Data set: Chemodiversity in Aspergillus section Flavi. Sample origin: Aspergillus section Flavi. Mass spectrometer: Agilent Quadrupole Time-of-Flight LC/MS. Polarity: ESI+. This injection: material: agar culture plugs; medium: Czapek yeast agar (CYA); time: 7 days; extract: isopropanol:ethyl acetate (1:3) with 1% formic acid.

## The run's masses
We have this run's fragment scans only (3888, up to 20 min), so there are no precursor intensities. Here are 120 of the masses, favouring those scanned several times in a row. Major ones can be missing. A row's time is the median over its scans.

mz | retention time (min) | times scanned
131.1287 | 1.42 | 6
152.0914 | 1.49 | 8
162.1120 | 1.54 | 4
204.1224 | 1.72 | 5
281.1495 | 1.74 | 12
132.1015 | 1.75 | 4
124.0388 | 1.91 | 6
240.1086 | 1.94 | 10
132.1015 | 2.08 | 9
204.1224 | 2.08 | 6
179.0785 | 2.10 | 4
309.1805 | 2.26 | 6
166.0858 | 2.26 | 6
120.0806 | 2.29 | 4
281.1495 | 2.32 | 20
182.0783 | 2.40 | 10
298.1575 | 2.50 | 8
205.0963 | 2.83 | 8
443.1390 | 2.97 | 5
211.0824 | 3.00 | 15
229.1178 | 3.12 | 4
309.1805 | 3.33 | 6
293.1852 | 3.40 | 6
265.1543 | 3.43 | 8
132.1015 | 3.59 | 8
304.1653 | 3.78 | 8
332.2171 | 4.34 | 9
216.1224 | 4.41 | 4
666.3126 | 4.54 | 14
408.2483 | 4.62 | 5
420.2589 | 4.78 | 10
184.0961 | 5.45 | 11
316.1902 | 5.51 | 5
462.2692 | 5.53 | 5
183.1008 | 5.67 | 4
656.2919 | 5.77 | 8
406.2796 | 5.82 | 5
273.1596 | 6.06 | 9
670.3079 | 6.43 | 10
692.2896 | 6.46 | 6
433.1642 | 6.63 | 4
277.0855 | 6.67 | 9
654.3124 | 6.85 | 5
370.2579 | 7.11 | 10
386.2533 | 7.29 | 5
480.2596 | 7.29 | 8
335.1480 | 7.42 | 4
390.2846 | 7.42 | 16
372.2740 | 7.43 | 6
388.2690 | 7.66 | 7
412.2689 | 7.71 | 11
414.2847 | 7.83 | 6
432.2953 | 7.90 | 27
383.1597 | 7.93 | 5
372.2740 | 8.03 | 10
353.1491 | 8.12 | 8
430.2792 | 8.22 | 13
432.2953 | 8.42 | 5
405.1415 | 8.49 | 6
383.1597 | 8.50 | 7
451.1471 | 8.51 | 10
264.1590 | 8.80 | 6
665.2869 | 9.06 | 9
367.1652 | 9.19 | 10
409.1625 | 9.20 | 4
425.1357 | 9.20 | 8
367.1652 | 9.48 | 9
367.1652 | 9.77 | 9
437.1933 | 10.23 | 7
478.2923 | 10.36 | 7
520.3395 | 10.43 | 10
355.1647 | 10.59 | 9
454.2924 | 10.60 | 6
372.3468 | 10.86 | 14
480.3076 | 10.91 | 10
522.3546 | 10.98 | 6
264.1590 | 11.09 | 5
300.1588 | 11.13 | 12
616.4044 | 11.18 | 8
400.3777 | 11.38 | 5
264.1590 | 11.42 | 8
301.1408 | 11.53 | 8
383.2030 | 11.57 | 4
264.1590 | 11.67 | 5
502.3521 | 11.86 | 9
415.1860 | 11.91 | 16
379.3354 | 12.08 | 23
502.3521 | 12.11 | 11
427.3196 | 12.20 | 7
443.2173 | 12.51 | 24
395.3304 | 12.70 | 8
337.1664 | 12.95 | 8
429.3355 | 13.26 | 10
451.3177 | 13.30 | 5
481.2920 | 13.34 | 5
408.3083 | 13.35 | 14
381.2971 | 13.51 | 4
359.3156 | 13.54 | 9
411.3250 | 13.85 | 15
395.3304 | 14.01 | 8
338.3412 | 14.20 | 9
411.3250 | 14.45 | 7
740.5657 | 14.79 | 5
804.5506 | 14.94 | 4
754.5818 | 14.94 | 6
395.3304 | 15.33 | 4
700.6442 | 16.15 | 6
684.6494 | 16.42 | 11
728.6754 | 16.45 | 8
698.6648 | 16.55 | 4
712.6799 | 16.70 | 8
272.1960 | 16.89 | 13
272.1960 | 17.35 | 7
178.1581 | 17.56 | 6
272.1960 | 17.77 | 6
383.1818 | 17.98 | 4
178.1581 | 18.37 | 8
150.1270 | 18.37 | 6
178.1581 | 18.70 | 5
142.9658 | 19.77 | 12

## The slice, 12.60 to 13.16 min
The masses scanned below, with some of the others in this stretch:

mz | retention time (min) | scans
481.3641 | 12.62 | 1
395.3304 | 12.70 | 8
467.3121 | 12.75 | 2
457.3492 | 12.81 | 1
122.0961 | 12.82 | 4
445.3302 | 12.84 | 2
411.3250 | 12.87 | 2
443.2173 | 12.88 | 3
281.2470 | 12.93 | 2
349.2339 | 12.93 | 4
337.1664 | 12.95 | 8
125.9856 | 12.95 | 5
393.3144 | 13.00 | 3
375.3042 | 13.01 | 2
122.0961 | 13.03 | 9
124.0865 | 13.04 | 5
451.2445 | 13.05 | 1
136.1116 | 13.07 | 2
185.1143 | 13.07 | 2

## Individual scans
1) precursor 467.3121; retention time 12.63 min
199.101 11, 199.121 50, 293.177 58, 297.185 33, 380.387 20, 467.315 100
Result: Tentative composition C28H44NaO4+. This ion alone may not settle the call.

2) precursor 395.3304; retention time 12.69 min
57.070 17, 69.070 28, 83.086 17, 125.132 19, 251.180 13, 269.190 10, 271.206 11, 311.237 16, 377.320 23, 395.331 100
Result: Ion formula C28H43O+; adduct and structure open. (p = 1.00). Class: Steroids and steroid derivatives.
Assigned peaks: 57.070: C4H9+; 69.070: C5H9+; 83.086: C6H11+; 125.132: C9H17+; 251.180: C19H23+; 269.190: C19H25O+; 271.206: C19H27O+; 311.237: C22H31O+ (C6H12 lost); 377.320: C28H41+ (H2O lost); 395.331: C28H43O+ precursor

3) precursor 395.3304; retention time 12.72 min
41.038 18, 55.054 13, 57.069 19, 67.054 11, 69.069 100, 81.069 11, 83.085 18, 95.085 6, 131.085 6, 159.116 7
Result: Likely formula C28H42O ([M+H]+, ion C28H43O+). (p = 0.79).
Assigned peaks: 41.038: C3H5+; 55.054: C4H7+; 57.069: C4H9+; 67.054: C5H7+; 69.069: C5H9+; 81.069: C6H9+; 83.085: C6H11+; 95.085: C7H11+; 131.085: C10H11+; 159.116: C12H15+

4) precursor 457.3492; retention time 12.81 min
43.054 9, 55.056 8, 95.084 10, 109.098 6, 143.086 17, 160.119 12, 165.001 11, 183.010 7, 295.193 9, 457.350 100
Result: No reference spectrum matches. No formula scored well. By mass alone: 143.086 C11H11+, 43.054 C3H7+.

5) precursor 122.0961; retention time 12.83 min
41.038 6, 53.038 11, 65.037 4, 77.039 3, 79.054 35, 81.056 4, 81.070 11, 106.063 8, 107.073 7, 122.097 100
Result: Ion formula C8H12N+; adduct and structure open. (p = 0.98). Class: Pyridines and derivatives. This scan alone may not settle the call.
Assigned peaks: 41.038: C3H5+ (C5H7N lost); 53.038: C4H5+ (C4H7N lost); 65.037: C5H5+ (C3H7N lost); 77.039: C6H5+ (C2H7N lost); 79.054: C6H7+ (C2H5N lost); 81.070: C6H9+ (C2H3N lost); 107.073: C7H9N+•; 122.097: C8H12N+ precursor

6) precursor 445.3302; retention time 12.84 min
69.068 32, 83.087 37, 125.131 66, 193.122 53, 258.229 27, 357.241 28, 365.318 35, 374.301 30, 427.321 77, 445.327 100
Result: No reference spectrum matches. No formula scored well.

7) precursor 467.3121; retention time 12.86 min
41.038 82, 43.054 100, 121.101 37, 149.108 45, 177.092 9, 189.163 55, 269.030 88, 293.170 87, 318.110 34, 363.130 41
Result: Likely formula C28H44O4 ([M+Na]+, ion C28H44NaO4+). This ion alone may not settle the call. (p = 0.77).
Assigned peaks: 41.038: C3H5+; 43.054: C3H7+; 121.101: C9H13+; 189.163: C14H21+; 293.170: C15H26NaO4+

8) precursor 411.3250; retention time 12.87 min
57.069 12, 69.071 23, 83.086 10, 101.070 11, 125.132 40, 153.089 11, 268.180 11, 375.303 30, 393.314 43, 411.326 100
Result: Ion formula C28H43O2+; adduct and structure open.

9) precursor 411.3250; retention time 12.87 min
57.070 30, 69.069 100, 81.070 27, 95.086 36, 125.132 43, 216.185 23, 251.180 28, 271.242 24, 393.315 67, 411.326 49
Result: Ion formula C28H43O2+; adduct and structure open. (p = 0.96). Class: Steroids and steroid derivatives.
Assigned peaks: 57.070: C4H9+; 69.069: C5H9+; 81.070: C6H9+; 95.086: C7H11+; 125.132: C9H17+; 271.242: C20H31+; 393.315: C28H41O+ (H2O lost); 411.326: C28H43O2+ precursor

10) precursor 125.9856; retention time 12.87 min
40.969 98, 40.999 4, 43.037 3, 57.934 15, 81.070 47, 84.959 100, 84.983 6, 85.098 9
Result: Likely inorganic or metal-containing ion. This scan alone may not settle the call. (p = 0.78)

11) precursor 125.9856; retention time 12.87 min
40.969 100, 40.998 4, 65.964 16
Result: Likely inorganic or metal-containing ion. This scan alone may not settle the call. (p = 0.78)

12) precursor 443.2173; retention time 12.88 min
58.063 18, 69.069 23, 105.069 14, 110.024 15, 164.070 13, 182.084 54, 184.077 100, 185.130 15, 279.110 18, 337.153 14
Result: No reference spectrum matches. No formula scored well. By mass alone: 110.024 C5H4NO2+, 105.069 C8H9+.

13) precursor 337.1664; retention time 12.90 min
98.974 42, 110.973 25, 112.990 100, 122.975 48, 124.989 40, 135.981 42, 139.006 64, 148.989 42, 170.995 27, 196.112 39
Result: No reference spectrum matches. No formula scored well.

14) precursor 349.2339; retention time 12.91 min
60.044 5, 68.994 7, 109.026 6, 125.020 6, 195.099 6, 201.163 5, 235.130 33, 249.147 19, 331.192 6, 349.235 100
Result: Tentative composition C19H34NaO4+. This ion alone may not settle the call. (p = 0.68).
Assigned peaks: 68.994: CH2NaO2+; 109.026: C4H6NaO2+; 125.020: C4H6NaO3+; 195.099: C9H16NaO3+; 235.130: C12H20NaO3+; 349.235: C19H34NaO4+ precursor

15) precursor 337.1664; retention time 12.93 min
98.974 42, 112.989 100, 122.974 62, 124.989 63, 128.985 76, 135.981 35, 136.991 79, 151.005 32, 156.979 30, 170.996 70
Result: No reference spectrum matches. No formula scored well.

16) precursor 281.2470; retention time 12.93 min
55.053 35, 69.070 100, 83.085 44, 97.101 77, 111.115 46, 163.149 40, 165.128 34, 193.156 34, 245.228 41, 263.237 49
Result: Ion formula C18H33O2+; adduct and structure open. (p = 1.00). Class: Fatty Acyls.
Assigned peaks: 55.053: C4H7+; 69.070: C5H9+; 83.085: C6H11+; 97.101: C7H13+; 263.237: C18H31O+ (H2O lost)

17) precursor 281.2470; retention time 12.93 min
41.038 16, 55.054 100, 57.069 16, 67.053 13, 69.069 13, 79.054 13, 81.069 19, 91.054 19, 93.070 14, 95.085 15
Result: A weak lead: FA 18:2, C18H32O2, [M+H]+. (p = 0.52).
Assigned peaks: 41.038: C3H5+; 55.054: C4H7+; 57.069: C4H9+; 69.069: C5H9+; 79.054: C6H7+; 81.069: C6H9+; 91.054: C7H7+; 93.070: C7H9+; 95.085: C7H11+

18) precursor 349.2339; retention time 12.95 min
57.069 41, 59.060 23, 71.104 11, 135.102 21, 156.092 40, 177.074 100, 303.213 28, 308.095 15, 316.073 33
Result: Tentative composition C19H34NaO4+. This ion alone may not settle the call. Some main peaks are unassigned, so the spectrum may be mixed.

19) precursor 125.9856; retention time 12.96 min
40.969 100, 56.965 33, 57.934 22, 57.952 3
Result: Likely inorganic or metal-containing ion. (p = 0.80)

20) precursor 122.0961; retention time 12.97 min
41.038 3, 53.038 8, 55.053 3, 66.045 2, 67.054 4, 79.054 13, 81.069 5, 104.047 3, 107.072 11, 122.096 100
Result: Ion formula C8H12N+; adduct and structure open. (p = 1.00). Class: Pyridines and derivatives.
Assigned peaks: 41.038: C3H5+ (C5H7N lost); 53.038: C4H5+ (C4H7N lost); 55.053: C4H7+ (C4H5N lost); 67.054: C5H7+ (C3H5N lost); 79.054: C6H7+ (C2H5N lost); 81.069: C6H9+ (C2H3N lost); 107.072: C7H9N+•; 122.096: C8H12N+ precursor

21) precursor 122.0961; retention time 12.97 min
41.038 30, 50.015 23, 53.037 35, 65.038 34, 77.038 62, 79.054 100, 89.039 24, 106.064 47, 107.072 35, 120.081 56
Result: Likely formula C8H11N ([M+H]+, ion C8H12N+). (p = 0.97). Class: Pyridines and derivatives.
Assigned peaks: 41.038: C3H5+ (C5H7N lost); 50.015: C4H2+•; 65.038: C5H5+ (C3H7N lost); 77.038: C6H5+ (C2H7N lost); 79.054: C6H7+ (C2H5N lost); 106.064: C7H8N+ (CH4 lost); 107.072: C7H9N+•
Ranked candidates for C8H11N [M+H]+: 28% 2,4,6-Trimethylpyridine, Cc1cc(C)nc(C)c1; 6% 2,3,6-trimethylpyridine, Cc1ccc(C)c(C)n1; 4% 2,3,5-Trimethylpyridine, Cc1cnc(C)c(C)c1; 62% none of these

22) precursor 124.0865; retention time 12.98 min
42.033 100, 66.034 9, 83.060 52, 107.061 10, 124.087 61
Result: Ion formula C6H10N3+; adduct and structure open. (p = 1.00).
Assigned peaks: 42.033: C2H4N+ (C4H6N2 lost); 66.034: C4H4N+ (C2H6N2 lost); 83.060: C4H7N2+ (C2H3N lost); 107.061: C6H7N2+ (NH3 lost); 124.087: C6H10N3+ precursor

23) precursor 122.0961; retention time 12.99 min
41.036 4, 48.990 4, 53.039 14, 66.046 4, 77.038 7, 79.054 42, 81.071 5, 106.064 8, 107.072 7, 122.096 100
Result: Likely formula C8H11N ([M+H]+, ion C8H12N+). (p = 0.98).
Assigned peaks: 53.039: C4H5+ (C4H7N lost); 77.038: C6H5+ (C2H7N lost); 79.054: C6H7+ (C2H5N lost); 81.071: C6H9+ (C2H3N lost); 106.064: C7H8N+ (CH4 lost); 122.096: C8H12N+ precursor
Ranked candidates for C8H11N [M+H]+: 48% 2,4,6-Trimethylpyridine, Cc1cc(C)nc(C)c1; 6% 2,3,6-trimethylpyridine, Cc1ccc(C)c(C)n1; 46% none of these

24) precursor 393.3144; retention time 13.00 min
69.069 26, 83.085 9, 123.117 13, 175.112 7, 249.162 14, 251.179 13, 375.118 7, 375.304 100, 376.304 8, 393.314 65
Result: Ion formula C28H41O+; adduct and structure open. (p = 0.96).
Assigned peaks: 69.069: C5H9+; 83.085: C6H11+; 123.117: C9H15+; 175.112: C12H15O+; 249.162: C19H21+; 251.179: C19H23+; 375.304: C28H39+ (H2O lost); 393.314: C28H41O+ precursor

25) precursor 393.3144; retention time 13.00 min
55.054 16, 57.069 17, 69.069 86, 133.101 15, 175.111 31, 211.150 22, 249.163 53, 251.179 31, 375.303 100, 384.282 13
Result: Ion formula C28H41O+; adduct and structure open. (p = 0.97).
Assigned peaks: 55.054: C4H7+; 57.069: C4H9+; 69.069: C5H9+; 133.101: C10H13+; 175.111: C12H15O+; 249.163: C19H21+; 251.179: C19H23+; 375.303: C28H39+ (H2O lost)

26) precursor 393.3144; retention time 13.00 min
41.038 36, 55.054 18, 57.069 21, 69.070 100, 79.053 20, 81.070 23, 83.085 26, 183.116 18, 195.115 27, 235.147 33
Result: Tentative composition C28H41O+. (p = 0.53).
Assigned peaks: 41.038: C3H5+; 55.054: C4H7+; 57.069: C4H9+; 69.070: C5H9+; 79.053: C6H7+; 81.070: C6H9+; 83.085: C6H11+; 183.116: C14H15+; 235.147: C18H19+

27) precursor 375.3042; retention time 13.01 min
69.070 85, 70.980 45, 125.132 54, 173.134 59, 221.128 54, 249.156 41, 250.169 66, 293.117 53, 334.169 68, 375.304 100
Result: Ion formula C28H39+; adduct and structure open. This ion alone may not settle the call.

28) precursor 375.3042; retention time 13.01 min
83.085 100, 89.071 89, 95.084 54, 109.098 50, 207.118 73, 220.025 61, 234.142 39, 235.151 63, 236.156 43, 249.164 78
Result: Ion formula C28H39+; adduct and structure open. This ion alone may not settle the call.

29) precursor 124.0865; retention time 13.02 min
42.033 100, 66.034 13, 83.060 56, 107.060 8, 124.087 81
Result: Ion formula C6H10N3+; adduct and structure open. (p = 0.98).
Assigned peaks: 42.033: C2H4N+ (C4H6N2 lost); 66.034: C4H4N+ (C2H6N2 lost); 83.060: C4H7N2+ (C2H3N lost); 107.060: C6H7N2+ (NH3 lost); 124.087: C6H10N3+ precursor

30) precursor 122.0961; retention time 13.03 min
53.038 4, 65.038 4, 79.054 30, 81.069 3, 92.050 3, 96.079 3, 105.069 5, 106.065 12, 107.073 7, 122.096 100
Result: Likely formula C8H11N ([M+H]+, ion C8H12N+). (p = 0.95). Class: Pyridines and derivatives.
Assigned peaks: 53.038: C4H5+ (C4H7N lost); 65.038: C5H5+ (C3H7N lost); 79.054: C6H7+ (C2H5N lost); 81.069: C6H9+ (C2H3N lost); 105.069: C8H9+ (NH3 lost); 106.065: C7H8N+ (CH4 lost); 107.073: C7H9N+•; 122.096: C8H12N+ precursor
Ranked candidates for C8H11N [M+H]+: 48% 2,4,6-Trimethylpyridine, Cc1cc(C)nc(C)c1; 6% 2,3,6-trimethylpyridine, Cc1ccc(C)c(C)n1; 46% none of these

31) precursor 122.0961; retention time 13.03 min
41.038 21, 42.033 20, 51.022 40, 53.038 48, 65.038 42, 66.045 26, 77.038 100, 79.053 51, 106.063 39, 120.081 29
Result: Likely formula C8H11N ([M+H]+, ion C8H12N+). (p = 0.98). Class: Pyridines and derivatives.
Assigned peaks: 41.038: C3H5+ (C5H7N lost); 42.033: C2H4N+ (C6H8 lost); 51.022: C4H3+ (C4H9N lost); 53.038: C4H5+ (C4H7N lost); 65.038: C5H5+ (C3H7N lost); 77.038: C6H5+ (C2H7N lost); 79.053: C6H7+ (C2H5N lost)
Ranked candidates for C8H11N [M+H]+: 28% 2,4,6-Trimethylpyridine, Cc1cc(C)nc(C)c1; 6% 2,3,6-trimethylpyridine, Cc1ccc(C)c(C)n1; 4% 2,3,5-Trimethylpyridine, Cc1cnc(C)c(C)c1; 62% none of these

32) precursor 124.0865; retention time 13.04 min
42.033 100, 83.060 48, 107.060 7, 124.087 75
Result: Ion formula C6H10N3+; adduct and structure open. (p = 1.00).
Assigned peaks: 42.033: C2H4N+ (C4H6N2 lost); 83.060: C4H7N2+ (C2H3N lost); 107.060: C6H7N2+ (NH3 lost); 124.087: C6H10N3+ precursor

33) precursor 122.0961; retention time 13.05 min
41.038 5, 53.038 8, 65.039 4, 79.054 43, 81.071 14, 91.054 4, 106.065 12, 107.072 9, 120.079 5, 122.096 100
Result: Ion formula C8H12N+; adduct and structure open. (p = 1.00). Class: Pyridines and derivatives.
Assigned peaks: 41.038: C3H5+ (C5H7N lost); 53.038: C4H5+ (C4H7N lost); 65.039: C5H5+ (C3H7N lost); 79.054: C6H7+ (C2H5N lost); 81.071: C6H9+ (C2H3N lost); 91.054: C7H7+ (CH5N lost); 106.065: C7H8N+ (CH4 lost); 107.072: C7H9N+•; 122.096: C8H12N+ precursor

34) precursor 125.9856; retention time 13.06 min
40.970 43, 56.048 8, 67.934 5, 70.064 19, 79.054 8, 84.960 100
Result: Likely inorganic or metal-containing ion. (p = 0.80)

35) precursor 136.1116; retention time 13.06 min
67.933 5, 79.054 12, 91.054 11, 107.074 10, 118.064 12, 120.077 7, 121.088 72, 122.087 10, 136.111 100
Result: Ion formula C9H14N+; adduct and structure open. This scan alone may not settle the call. (p = 0.98).
Assigned peaks: 79.054: C6H7+ (C3H7N lost); 91.054: C7H7+ (C2H7N lost); 107.074: C7H9N+•; 121.088: C8H11N+•; 136.111: C9H14N+ precursor

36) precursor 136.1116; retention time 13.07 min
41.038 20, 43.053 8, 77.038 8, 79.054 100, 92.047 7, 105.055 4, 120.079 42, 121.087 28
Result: Ion formula C9H14N+; adduct and structure open. This scan alone may not settle the call. (p = 0.98).
Assigned peaks: 41.038: C3H5+ (C6H9N lost); 77.038: C6H5+ (C3H9N lost); 79.054: C6H7+ (C3H7N lost)

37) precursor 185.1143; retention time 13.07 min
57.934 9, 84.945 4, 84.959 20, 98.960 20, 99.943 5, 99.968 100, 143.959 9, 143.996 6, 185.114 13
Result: Likely inorganic or metal-containing ion. (p = 0.80)

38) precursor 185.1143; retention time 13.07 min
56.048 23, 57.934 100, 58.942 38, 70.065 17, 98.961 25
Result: Likely inorganic or metal-containing ion. (p = 0.80)

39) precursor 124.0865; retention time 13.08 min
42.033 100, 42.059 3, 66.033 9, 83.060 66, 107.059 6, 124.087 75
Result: Ion formula C6H10N3+; adduct and structure open. (p = 0.98).
Assigned peaks: 42.033: C2H4N+ (C4H6N2 lost); 66.033: C4H4N+ (C2H6N2 lost); 83.060: C4H7N2+ (C2H3N lost); 124.087: C6H10N3+ precursor

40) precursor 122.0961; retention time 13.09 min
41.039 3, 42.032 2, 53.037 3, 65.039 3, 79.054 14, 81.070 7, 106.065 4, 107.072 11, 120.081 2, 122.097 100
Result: Ion formula C8H12N+; adduct and structure open. This scan alone may not settle the call. (p = 0.98).
Assigned peaks: 41.039: C3H5+ (C5H7N lost); 65.039: C5H5+ (C3H7N lost); 79.054: C6H7+ (C2H5N lost); 81.070: C6H9+ (C2H3N lost); 106.065: C7H8N+ (CH4 lost); 122.097: C8H12N+ precursor

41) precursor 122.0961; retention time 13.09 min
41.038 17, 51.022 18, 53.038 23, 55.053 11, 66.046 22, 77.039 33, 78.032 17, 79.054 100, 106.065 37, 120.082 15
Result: Likely formula C8H11N ([M+H]+, ion C8H12N+). (p = 0.98). Class: Pyridines and derivatives.
Assigned peaks: 41.038: C3H5+ (C5H7N lost); 51.022: C4H3+ (C4H9N lost); 53.038: C4H5+ (C4H7N lost); 55.053: C4H7+ (C4H5N lost); 77.039: C6H5+ (C2H7N lost); 79.054: C6H7+ (C2H5N lost); 106.065: C7H8N+ (CH4 lost)
Ranked candidates for C8H11N [M+H]+: 28% 2,4,6-Trimethylpyridine, Cc1cc(C)nc(C)c1; 6% 2,3,6-trimethylpyridine, Cc1ccc(C)c(C)n1; 4% 2,3,5-Trimethylpyridine, Cc1cnc(C)c(C)c1; 62% none of these

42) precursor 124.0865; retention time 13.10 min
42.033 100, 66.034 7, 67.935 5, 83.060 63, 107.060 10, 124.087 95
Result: Ion formula C6H10N3+; adduct and structure open. (p = 1.00).
Assigned peaks: 42.033: C2H4N+ (C4H6N2 lost); 66.034: C4H4N+ (C2H6N2 lost); 83.060: C4H7N2+ (C2H3N lost); 107.060: C6H7N2+ (NH3 lost); 124.087: C6H10N3+ precursor

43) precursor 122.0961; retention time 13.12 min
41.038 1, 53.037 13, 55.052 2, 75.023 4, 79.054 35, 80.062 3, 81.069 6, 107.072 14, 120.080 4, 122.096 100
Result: Likely formula C8H11N ([M+H]+, ion C8H12N+). (p = 0.96). Class: Pyridines and derivatives.
Assigned peaks: 79.054: C6H7+ (C2H5N lost); 81.069: C6H9+ (C2H3N lost); 107.072: C7H9N+•; 122.096: C8H12N+ precursor
Ranked candidates for C8H11N [M+H]+: 48% 2,4,6-Trimethylpyridine, Cc1cc(C)nc(C)c1; 6% 2,3,6-trimethylpyridine, Cc1ccc(C)c(C)n1; 46% none of these

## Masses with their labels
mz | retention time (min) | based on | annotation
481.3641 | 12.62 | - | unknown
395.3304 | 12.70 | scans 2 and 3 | probably C28H42O [M+H]+
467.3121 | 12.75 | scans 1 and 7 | probably C28H44O4 [M+Na]+
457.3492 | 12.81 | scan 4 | unknown
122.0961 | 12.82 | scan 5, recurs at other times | probably C8H12N+ (perhaps background, or a peak's tail)
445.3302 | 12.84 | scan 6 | unknown
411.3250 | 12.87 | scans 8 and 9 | probably C28H43O2+
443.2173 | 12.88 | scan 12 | unknown
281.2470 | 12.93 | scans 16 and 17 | tentatively FA 18:2, C18H32O2 [M+H]+
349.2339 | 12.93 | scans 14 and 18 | tentatively C19H34NaO4+
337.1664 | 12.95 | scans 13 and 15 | unknown
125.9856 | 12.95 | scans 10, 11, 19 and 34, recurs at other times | probably an inorganic or metal-containing ion (perhaps background, or a peak's tail)
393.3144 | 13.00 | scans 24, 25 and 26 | C28H41O+
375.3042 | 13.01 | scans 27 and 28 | probably C28H39+
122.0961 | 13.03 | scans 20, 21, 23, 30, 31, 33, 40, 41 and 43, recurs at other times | probably C8H11N [M+H]+ (perhaps background, or a peak's tail)
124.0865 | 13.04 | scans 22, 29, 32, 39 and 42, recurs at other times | C6H10N3+ (perhaps background, or a peak's tail)
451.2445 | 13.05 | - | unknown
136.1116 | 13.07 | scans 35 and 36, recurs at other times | probably C9H14N+ (perhaps background, or a peak's tail)
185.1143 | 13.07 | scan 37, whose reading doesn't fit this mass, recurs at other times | unknown (perhaps background, or a peak's tail)